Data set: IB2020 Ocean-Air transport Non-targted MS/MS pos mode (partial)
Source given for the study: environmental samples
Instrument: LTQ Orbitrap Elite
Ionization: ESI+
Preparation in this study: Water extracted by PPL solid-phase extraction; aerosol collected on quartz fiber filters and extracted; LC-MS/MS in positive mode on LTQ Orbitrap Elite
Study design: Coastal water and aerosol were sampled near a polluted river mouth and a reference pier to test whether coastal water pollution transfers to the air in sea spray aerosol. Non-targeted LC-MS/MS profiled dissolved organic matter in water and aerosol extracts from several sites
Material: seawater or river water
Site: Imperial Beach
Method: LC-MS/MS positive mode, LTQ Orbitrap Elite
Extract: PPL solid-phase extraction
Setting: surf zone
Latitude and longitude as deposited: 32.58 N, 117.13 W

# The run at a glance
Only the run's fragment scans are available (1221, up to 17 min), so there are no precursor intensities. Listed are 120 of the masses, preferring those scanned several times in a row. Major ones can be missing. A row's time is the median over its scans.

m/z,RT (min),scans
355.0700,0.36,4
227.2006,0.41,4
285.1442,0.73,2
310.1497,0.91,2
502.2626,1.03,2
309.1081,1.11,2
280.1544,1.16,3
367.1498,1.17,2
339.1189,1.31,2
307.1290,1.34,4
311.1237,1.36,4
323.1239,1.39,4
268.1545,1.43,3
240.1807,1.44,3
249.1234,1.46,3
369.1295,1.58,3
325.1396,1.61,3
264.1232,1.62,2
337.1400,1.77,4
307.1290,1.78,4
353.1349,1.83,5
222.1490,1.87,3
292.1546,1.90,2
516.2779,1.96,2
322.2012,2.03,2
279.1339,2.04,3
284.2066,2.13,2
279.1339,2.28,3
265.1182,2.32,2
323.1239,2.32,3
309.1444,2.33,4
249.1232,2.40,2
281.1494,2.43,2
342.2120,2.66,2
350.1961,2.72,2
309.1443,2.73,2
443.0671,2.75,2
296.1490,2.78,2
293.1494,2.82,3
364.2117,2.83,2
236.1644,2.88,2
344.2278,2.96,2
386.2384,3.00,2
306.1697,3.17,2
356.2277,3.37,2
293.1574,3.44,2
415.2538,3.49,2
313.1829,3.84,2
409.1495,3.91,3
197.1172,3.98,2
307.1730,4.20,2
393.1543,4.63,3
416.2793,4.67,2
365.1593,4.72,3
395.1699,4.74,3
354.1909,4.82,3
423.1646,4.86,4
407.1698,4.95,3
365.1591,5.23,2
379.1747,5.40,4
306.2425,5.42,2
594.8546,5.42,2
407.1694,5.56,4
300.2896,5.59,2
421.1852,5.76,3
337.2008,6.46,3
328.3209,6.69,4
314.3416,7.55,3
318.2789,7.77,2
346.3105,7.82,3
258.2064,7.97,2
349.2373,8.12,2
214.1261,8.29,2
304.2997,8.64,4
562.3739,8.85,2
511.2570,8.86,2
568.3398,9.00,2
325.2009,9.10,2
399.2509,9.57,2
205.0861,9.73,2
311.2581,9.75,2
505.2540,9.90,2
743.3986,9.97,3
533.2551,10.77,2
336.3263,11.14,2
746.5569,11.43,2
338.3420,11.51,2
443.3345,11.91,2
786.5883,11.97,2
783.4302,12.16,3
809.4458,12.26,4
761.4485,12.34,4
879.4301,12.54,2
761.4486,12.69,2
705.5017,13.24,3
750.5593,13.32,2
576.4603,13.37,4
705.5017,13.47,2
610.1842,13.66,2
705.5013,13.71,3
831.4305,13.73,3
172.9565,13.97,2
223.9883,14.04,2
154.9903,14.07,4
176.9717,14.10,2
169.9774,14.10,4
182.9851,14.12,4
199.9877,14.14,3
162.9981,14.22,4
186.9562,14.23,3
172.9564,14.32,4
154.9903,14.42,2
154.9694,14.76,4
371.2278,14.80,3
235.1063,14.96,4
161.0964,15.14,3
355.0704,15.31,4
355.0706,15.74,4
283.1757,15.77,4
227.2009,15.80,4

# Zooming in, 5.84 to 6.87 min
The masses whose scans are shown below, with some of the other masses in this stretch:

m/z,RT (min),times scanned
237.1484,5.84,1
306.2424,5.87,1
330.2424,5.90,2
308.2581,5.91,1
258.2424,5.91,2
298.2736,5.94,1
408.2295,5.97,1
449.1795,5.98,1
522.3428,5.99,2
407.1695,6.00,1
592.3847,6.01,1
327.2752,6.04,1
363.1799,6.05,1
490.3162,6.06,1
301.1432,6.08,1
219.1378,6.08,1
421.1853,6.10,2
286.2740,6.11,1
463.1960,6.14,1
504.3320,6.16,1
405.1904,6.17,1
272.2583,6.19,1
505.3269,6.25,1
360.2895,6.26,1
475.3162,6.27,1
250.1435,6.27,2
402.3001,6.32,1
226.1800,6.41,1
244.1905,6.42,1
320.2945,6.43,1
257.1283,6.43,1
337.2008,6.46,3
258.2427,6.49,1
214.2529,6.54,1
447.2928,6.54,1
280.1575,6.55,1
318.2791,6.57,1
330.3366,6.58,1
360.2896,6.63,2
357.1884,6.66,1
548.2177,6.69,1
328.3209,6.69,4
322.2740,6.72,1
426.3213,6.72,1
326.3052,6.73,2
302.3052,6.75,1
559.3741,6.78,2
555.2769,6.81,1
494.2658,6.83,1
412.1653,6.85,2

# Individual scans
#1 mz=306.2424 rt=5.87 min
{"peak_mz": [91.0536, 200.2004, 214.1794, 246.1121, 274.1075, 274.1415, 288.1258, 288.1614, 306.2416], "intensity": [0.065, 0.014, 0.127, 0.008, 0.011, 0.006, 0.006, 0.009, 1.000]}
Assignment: Ion C19H32NO2+, likely [M]+ of C19H32NO2; structure open.
Structure candidates, most likely first:
0.16 C[N+](C)(CCCCCCCCCC(=O)O)Cc1ccccc1 as [M]+ (in silico)
0.03 O=C(O)CCCCCCCCCCCNCc1ccccc1 as [M+H]+ (in silico)
0.81 something else
Peaks:
91.0536 = C7H7+
200.2004 = C12H26NO+ (loss of C7H6O)
214.1794 = C12H24NO2+ (loss of C7H8)
306.2416 = precursor

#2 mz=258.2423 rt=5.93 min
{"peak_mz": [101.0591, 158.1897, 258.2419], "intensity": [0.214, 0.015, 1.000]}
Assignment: Ion formula C15H32NO2+; adduct and structure open.
Peaks:
101.0591 = C5H9O2+ (loss of C10H23N)
158.1897 = C10H24N+ (loss of C5H8O2)
258.2419 = precursor

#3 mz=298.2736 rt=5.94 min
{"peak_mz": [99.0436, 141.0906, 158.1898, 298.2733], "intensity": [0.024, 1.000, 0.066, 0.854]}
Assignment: Ion formula C18H36NO2+; adduct and structure open.
Peaks:
141.0906 = C8H13O2+ (loss of C10H23N)
158.1898 = C10H24N+ (loss of C8H12O2)
298.2733 = precursor

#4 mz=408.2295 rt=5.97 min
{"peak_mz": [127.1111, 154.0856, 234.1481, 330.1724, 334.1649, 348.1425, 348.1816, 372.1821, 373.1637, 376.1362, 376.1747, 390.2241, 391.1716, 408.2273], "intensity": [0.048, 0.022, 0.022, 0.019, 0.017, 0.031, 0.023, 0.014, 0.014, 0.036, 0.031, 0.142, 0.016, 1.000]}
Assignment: Small ions: 154.0856 C8H12NO2+, 127.1111 C8H15O+. No formula scored well. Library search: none.

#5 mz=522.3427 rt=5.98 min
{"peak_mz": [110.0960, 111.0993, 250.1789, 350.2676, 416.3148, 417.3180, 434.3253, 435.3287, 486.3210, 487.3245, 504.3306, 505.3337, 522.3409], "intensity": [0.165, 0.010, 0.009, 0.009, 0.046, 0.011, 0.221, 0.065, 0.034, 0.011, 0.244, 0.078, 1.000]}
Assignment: Best ion formula, uncertain: C29H48NO7+.
Peaks:
110.0960 = C7H12N+
416.3148 = C26H42NO3+ (loss of C3H6O4)
434.3253 = C26H44NO4+ (loss of C3H4O3)
486.3210 = C29H44NO5+ (loss of 2 H2O)
504.3306 = C29H46NO6+ (loss of H2O)
522.3409 = precursor

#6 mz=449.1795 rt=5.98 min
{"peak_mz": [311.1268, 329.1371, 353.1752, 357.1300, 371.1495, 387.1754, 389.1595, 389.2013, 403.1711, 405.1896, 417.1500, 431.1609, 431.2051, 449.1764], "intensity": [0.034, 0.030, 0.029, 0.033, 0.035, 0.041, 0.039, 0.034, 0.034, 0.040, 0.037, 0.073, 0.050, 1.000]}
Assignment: Best ion formula, uncertain: C23H29O9+. A better scan would help confirm this.
Peaks:
311.1268 = C19H19O4+ (loss of C4H10O5)
329.1371 = C19H21O5+ (loss of C4H8O4)
405.1896 = C22H29O7+ (loss of CO2)
449.1764 = precursor

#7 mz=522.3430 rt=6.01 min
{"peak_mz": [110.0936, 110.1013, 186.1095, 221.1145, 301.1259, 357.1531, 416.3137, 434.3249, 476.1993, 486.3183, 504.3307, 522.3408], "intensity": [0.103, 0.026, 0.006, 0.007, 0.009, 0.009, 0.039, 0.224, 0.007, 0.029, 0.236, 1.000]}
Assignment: Best ion formula, uncertain: C29H48NO7+. This ion alone may not settle the call.
Peaks:
301.1259 = C14H21O7+
416.3137 = C26H42NO3+ (loss of C3H6O4)
434.3249 = C26H44NO4+ (loss of C3H4O3)
486.3183 = C29H44NO5+ (loss of 2 H2O)
504.3307 = C29H46NO6+ (loss of H2O)
522.3408 = precursor

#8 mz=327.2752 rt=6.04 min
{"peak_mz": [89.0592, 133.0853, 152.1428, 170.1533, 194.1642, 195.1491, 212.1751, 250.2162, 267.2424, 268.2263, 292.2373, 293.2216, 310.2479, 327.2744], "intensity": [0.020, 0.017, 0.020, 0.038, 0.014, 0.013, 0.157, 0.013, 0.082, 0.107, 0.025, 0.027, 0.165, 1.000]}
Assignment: Ion C17H35N4O2+, likely [M+H]+ of C17H34N4O2; structure open.
Peaks:
152.1428 = C10H18N+ (loss of C7H17N3O2)
170.1533 = C10H20NO+ (loss of C7H15N3O)
194.1642 = C11H20N3+ (loss of C6H15NO2)
195.1491 = C11H19N2O+ (loss of C6H16N2O)
212.1751 = C11H22N3O+ (loss of C6H13NO)
250.2162 = C16H28NO+ (loss of CH7N3O)
267.2424 = C16H31N2O+ (loss of CH4N2O)
268.2263 = C16H30NO2+ (loss of CH5N3)
292.2373 = C17H30N3O+ (loss of H2O + NH3)
310.2479 = C17H32N3O2+ (loss of NH3)
327.2744 = precursor

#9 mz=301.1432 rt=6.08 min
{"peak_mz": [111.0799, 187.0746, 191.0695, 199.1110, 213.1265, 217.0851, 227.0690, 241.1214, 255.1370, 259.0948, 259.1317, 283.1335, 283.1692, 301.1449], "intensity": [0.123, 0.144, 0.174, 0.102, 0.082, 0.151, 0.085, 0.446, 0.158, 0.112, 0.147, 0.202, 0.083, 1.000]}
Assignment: Precursor loses C2H2O to 259.1317, C3H6 to 259.0948, CH2O2 to 255.1370, C2H4O2 to 241.1214. Small ions: 111.0799 C7H11O+. No formula scored well. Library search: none.

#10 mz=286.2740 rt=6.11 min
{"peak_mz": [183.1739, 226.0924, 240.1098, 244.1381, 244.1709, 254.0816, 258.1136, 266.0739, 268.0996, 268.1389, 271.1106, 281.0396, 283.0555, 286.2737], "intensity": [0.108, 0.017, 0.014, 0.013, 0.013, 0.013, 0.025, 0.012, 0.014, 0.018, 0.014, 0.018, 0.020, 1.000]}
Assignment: Ion formula C17H36NO2+; adduct and structure open.

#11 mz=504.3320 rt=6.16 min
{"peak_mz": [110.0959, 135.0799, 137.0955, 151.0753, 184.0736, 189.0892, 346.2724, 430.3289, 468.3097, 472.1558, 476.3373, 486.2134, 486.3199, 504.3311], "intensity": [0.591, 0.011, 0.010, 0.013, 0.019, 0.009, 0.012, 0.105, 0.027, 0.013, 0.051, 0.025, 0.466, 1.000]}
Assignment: Ion C29H46NO6+, likely [M+H]+ of C29H45NO6; structure open.
Peaks:
110.0959 = C7H12N+
430.3289 = C27H44NO3+ (loss of C2H2O3)
468.3097 = C29H42NO4+ (loss of 2 H2O)
486.3199 = C29H44NO5+ (loss of H2O)
504.3311 = precursor

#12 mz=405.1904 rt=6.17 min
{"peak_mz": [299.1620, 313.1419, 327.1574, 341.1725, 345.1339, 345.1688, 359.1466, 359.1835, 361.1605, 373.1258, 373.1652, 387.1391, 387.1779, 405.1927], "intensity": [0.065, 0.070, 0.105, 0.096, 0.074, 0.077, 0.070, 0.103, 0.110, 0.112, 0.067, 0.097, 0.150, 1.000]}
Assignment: Precursor loses H2O to 387.1779, CH2O2 to 359.1835, C2H4O2 to 345.1688, CH2O2 + H2O to 341.1725. No formula scored well. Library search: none.

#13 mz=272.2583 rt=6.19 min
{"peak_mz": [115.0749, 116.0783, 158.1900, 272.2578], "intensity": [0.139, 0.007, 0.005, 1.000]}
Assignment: Ion formula C16H34NO2+; adduct and structure open.
Peaks:
115.0749 = C6H11O2+ (loss of C10H23N)
272.2578 = precursor

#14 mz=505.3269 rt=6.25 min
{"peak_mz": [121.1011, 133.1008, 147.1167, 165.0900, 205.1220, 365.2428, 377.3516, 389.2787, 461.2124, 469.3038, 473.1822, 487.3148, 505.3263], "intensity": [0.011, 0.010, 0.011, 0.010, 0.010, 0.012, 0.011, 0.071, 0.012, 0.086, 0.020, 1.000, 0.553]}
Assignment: Ion formula C28H45N2O6+; adduct and structure open.
Peaks:
389.2787 = C23H37N2O3+ (loss of C5H8O3)
469.3038 = C28H41N2O4+ (loss of 2 H2O)
487.3148 = C28H43N2O5+ (loss of H2O)
505.3263 = precursor

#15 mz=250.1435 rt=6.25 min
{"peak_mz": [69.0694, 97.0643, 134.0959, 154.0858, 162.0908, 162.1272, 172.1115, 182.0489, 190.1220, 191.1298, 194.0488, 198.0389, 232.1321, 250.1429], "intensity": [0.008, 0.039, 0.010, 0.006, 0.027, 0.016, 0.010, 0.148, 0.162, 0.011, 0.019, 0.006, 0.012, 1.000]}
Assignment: Ion formula C14H20NO3+; adduct and structure open.
Peaks:
69.0694 = C5H9+ (loss of C9H11NO3)
97.0643 = C6H9O+ (loss of C8H11NO2)
134.0959 = C9H12N+ (loss of C5H8O3)
162.0908 = C10H12NO+ (loss of C4H8O2)
162.1272 = C11H16N+ (loss of C3H4O3)
172.1115 = C12H14N+ (loss of C2H6O3)
190.1220 = C12H16NO+ (loss of C2H4O2)
232.1321 = C14H18NO2+ (loss of H2O)
250.1429 = precursor

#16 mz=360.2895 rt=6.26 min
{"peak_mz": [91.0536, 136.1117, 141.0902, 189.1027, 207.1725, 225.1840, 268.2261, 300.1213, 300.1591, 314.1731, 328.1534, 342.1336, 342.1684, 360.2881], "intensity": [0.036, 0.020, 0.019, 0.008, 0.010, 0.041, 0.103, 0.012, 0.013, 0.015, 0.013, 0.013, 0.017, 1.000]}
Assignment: Formula candidates: C23H38NO2+, score 0.52. The first would be C23H37NO2 as [M+H]+. Assuming C23H38NO2+: assigned ions: 268.2261 C16H30NO2+, 225.1840 C14H25O2+, 207.1725 C14H23O+, 141.0902 C8H13O2+, 136.1117 C9H14N+, 91.0536 C7H7+. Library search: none.

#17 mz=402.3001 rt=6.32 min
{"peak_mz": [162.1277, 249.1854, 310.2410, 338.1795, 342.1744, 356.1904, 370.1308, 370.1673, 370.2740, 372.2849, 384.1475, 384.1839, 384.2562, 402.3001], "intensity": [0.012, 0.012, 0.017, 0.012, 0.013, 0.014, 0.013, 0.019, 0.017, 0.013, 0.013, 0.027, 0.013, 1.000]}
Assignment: Best ion formula, uncertain: C25H40NO3+.

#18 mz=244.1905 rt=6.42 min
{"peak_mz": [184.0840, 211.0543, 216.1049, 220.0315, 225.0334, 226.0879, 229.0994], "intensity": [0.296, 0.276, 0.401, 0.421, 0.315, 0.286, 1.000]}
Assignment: Ion formula C13H26NO3+; adduct and structure open. A better scan would help confirm this.

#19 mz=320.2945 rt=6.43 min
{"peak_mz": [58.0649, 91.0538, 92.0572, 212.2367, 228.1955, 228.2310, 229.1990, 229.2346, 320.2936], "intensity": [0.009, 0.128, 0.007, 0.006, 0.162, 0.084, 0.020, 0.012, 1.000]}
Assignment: Ion C21H38NO+, likely [M]+ of C21H38NO; structure open. Class: Benzene and substituted derivatives.
Structure candidates for C21H38NO [M]+, most likely first:
0.51 benzyl-(12-hydroxydodecyl)-dimethylazanium, C[N+](C)(CCCCCCCCCCCCO)Cc1ccccc1
0.15 benzyl-(2-hydroxydodecyl)-dimethylazanium, CCCCCCCCCCC(O)C[N+](C)(C)Cc1ccccc1
0.34 something else
Peaks:
58.0649 = C3H8N+
91.0538 = C7H7+
228.2310 = C14H30NO+ (loss of C7H8)
320.2936 = precursor

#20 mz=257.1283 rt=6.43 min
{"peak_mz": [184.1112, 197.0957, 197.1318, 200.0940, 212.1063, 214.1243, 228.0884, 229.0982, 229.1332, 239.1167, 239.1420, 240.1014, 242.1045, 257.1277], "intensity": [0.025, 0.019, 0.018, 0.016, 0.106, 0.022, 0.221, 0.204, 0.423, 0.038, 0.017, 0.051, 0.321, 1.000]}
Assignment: Ion formula C15H17N2O2+; adduct and structure open.
Peaks:
184.1112 = C13H14N+ (loss of C2H3NO2)
197.0957 = C14H13O+ (loss of CH4N2O)
212.1063 = C14H14NO+ (loss of CH3NO)
228.0884 = C13H12N2O2+•
229.1332 = C14H17N2O+ (loss of CO)
239.1167 = C15H15N2O+ (loss of H2O)
240.1014 = C15H14NO2+ (loss of NH3)
242.1045 = C14H14N2O2+•
257.1277 = precursor

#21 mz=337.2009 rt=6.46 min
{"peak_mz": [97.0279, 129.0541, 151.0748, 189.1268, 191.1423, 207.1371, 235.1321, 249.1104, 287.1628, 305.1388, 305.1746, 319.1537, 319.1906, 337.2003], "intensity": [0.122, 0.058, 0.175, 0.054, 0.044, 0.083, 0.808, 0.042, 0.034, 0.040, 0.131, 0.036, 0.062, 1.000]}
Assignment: Ion formula C19H29O5+; adduct and structure open.
Peaks:
97.0279 = C5H5O2+
129.0541 = C6H9O3+
151.0748 = C9H11O2+ (loss of C10H18O3)
189.1268 = C13H17O+ (loss of C6H12O4)
191.1423 = C13H19O+ (loss of C6H10O4)
207.1371 = C13H19O2+ (loss of C6H10O3)
235.1321 = C14H19O3+ (loss of C5H10O2)
249.1104 = C14H17O4+ (loss of C5H12O)
287.1628 = C18H23O3+
337.2003 = precursor

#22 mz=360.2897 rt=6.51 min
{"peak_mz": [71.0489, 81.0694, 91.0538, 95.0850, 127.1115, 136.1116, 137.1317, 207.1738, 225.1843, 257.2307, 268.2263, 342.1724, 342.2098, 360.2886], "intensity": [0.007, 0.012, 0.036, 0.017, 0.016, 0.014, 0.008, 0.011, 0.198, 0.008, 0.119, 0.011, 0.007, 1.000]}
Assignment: Ion C23H38NO2+, likely [M]+ of C23H38NO2; structure open.
Peaks:
81.0694 = C6H9+
91.0538 = C7H7+
95.0850 = C7H11+
127.1115 = C8H15O+
136.1116 = C9H14N+
137.1317 = C10H17+
207.1738 = C14H23O+ (loss of C9H15NO)
225.1843 = C14H25O2+ (loss of C9H13N)
268.2263 = C16H30NO2+ (loss of C7H8)
360.2886 = precursor

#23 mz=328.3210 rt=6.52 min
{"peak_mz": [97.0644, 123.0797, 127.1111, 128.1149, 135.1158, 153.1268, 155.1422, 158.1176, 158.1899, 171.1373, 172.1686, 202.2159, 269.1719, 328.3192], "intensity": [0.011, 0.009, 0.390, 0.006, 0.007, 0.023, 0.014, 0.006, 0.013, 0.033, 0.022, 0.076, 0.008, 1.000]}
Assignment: Ion formula C20H42NO2+; adduct and structure open.
Peaks:
127.1111 = C8H15O+
153.1268 = C10H17O+
171.1373 = C10H19O2+ (loss of C10H23N)
172.1686 = C10H22NO+ (loss of C10H20O)
202.2159 = C12H28NO+ (loss of C8H14O)
328.3192 = precursor

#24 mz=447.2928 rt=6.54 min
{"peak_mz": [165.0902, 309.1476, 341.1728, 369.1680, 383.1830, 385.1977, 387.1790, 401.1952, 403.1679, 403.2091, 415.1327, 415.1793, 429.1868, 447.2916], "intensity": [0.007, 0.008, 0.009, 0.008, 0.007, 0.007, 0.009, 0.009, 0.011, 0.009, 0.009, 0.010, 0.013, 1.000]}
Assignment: Ion formula C21H44NaO8+; adduct and structure open. This ion alone may not settle the call.

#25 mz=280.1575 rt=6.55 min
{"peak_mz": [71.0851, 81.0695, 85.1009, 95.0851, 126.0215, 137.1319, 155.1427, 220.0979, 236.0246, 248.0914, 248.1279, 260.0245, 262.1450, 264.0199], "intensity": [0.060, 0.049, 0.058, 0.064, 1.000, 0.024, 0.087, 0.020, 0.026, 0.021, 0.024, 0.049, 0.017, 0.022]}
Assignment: Ion C12H26NO4S+, likely [M+H]+ of C12H25NO4S; structure open.
Peaks:
71.0851 = C5H11+
81.0695 = C6H9+
85.1009 = C6H13+ (loss of C6H13NO4S)
95.0851 = C7H11+
126.0215 = C2H8NO3S+ (loss of C10H18O)
155.1427 = C10H19O+ (loss of C2H7NO3S)

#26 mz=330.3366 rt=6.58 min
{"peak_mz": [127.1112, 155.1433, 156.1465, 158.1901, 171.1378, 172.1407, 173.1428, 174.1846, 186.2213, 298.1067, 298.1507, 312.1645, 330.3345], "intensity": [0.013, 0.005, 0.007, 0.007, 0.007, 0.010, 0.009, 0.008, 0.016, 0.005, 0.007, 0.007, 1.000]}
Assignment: Ion formula C20H44NO2+; adduct and structure open.
Peaks:
127.1112 = C8H15O+
155.1433 = C10H19O+
158.1901 = C10H24N+ (loss of C10H20O2)
171.1378 = C10H19O2+
174.1846 = C10H24NO+ (loss of C10H20O)
186.2213 = C12H28N+ (loss of C8H16O2)
330.3345 = precursor

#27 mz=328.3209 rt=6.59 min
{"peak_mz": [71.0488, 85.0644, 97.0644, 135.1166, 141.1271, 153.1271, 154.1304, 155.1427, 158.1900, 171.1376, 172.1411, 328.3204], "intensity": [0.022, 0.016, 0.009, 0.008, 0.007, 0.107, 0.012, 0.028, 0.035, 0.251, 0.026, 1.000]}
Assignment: Best ion formula, uncertain: C20H42NO2+.
Peaks:
71.0488 = C4H7O+
85.0644 = C5H9O+
153.1271 = C10H17O+
155.1427 = C10H19O+ (loss of C10H23NO)
158.1900 = C10H24N+ (loss of C10H18O2)
171.1376 = C10H19O2+ (loss of C10H23N)
328.3204 = precursor

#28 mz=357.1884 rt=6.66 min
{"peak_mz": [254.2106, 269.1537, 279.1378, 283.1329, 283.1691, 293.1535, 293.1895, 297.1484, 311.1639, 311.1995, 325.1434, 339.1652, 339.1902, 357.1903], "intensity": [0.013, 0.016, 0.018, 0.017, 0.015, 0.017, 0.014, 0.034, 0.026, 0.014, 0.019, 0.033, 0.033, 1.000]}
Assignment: No formula scored well. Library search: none.

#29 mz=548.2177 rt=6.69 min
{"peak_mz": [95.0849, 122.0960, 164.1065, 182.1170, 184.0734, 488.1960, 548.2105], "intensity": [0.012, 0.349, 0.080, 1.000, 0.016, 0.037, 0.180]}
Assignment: Formula candidates: C20H38NO16+, score 0.72; C33H30N3O5+, score 0.20. Assuming C20H38NO16+: fragments: 182.1170 C10H16NO2+, 164.1065 C10H14NO+, 122.0960 C8H12N+. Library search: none.

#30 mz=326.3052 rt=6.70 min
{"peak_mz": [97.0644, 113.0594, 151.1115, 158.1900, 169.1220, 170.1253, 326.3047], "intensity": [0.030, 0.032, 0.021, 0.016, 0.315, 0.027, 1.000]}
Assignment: Ion formula C20H40NO2+; adduct and structure open.
Peaks:
97.0644 = C6H9O+
113.0594 = C6H9O2+
151.1115 = C10H15O+
158.1900 = C10H24N+ (loss of C10H16O2)
169.1220 = C10H17O2+ (loss of C10H23N)
326.3047 = precursor

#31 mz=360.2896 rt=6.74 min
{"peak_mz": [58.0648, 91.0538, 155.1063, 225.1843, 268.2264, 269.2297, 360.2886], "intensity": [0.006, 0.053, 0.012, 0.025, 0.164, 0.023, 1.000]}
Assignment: Ion C23H38NO2+, likely [M]+ of C23H38NO2; structure open.
Peaks:
91.0538 = C7H7+
155.1063 = C9H15O2+
225.1843 = C14H25O2+ (loss of C9H13N)
268.2264 = C16H30NO2+ (loss of C7H8)
360.2886 = precursor

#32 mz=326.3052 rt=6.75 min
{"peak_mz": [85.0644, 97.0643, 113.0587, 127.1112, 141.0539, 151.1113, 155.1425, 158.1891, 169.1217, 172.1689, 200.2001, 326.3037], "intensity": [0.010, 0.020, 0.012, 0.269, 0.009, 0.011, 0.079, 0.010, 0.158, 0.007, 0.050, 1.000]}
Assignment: Ion formula C20H40NO2+; adduct and structure open.
Peaks:
97.0643 = C6H9O+
113.0587 = C6H9O2+
127.1112 = C8H15O+ (loss of C12H25NO)
151.1113 = C10H15O+
155.1425 = C10H19O+ (loss of C10H21NO)
169.1217 = C10H17O2+ (loss of C10H23N)
200.2001 = C12H26NO+ (loss of C8H14O)
326.3037 = precursor

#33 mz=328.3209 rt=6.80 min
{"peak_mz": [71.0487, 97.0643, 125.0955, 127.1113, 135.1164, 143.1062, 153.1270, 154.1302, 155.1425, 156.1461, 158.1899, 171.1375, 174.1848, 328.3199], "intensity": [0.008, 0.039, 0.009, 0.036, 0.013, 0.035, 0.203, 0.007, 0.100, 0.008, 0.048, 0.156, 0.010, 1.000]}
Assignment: Best ion formula, uncertain: C20H42NO2+.
Peaks:
97.0643 = C6H9O+
125.0955 = C8H13O+
127.1113 = C8H15O+
135.1164 = C10H15+
143.1062 = C8H15O2+ (loss of C12H27N)
153.1270 = C10H17O+
155.1425 = C10H19O+ (loss of C10H23NO)
158.1899 = C10H24N+ (loss of C10H18O2)
171.1375 = C10H19O2+ (loss of C10H23N)
174.1848 = C10H24NO+ (loss of C10H18O)
328.3199 = precursor

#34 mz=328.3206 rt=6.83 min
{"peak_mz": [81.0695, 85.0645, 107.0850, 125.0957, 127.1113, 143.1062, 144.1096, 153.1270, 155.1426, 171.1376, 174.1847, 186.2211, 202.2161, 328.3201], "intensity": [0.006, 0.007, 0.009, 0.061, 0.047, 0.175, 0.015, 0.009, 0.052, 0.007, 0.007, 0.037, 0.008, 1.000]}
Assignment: Ion formula C20H42NO2+; adduct and structure open.
Peaks:
85.0645 = C5H9O+
107.0850 = C8H11+
125.0957 = C8H13O+
127.1113 = C8H15O+
143.1062 = C8H15O2+ (loss of C12H27N)
153.1270 = C10H17O+
155.1426 = C10H19O+ (loss of C10H23NO)
171.1376 = C10H19O2+ (loss of C10H23N)
174.1847 = C10H24NO+ (loss of C10H18O)
186.2211 = C12H28N+ (loss of C8H14O2)
202.2161 = C12H28NO+ (loss of C8H14O)
328.3201 = precursor

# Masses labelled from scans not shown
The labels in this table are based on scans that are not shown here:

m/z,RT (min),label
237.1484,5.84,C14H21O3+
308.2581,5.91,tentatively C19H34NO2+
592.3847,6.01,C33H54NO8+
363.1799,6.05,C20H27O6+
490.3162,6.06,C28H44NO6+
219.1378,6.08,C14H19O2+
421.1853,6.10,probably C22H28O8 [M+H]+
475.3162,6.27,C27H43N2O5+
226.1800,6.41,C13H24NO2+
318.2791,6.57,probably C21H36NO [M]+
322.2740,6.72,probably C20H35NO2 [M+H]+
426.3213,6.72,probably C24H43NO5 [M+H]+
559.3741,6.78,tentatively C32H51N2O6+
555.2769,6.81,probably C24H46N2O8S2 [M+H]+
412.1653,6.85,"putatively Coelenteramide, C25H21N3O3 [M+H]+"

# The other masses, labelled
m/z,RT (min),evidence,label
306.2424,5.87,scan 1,probably C19H32NO2 [M]+
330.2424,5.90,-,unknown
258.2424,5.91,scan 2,C15H32NO2+
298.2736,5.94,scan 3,C18H36NO2+
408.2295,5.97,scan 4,unknown
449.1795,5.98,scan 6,tentatively C23H29O9+
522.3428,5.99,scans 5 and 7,tentatively C29H48NO7+
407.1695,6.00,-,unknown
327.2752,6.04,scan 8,probably C17H34N4O2 [M+H]+
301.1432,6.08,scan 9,unknown
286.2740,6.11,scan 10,probably C17H36NO2+
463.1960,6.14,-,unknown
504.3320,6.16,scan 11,probably C29H45NO6 [M+H]+
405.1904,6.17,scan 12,unknown
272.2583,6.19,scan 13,C16H34NO2+
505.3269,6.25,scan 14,C28H45N2O6+
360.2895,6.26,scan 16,unknown
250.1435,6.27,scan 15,C14H20NO3+
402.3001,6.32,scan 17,tentatively C25H40NO3+
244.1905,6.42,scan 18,probably C13H26NO3+
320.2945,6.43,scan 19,probably C21H38NO [M]+
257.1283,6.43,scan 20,C15H17N2O2+
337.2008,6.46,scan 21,C19H29O5+
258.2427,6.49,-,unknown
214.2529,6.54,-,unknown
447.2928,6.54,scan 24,probably C21H44NaO8+
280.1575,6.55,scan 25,probably C12H25NO4S [M+H]+
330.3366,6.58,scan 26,C20H44NO2+
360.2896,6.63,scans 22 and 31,probably C23H38NO2 [M]+
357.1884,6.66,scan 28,unknown
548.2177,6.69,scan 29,unknown
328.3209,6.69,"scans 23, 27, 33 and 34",C20H42NO2+
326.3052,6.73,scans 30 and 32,C20H40NO2+
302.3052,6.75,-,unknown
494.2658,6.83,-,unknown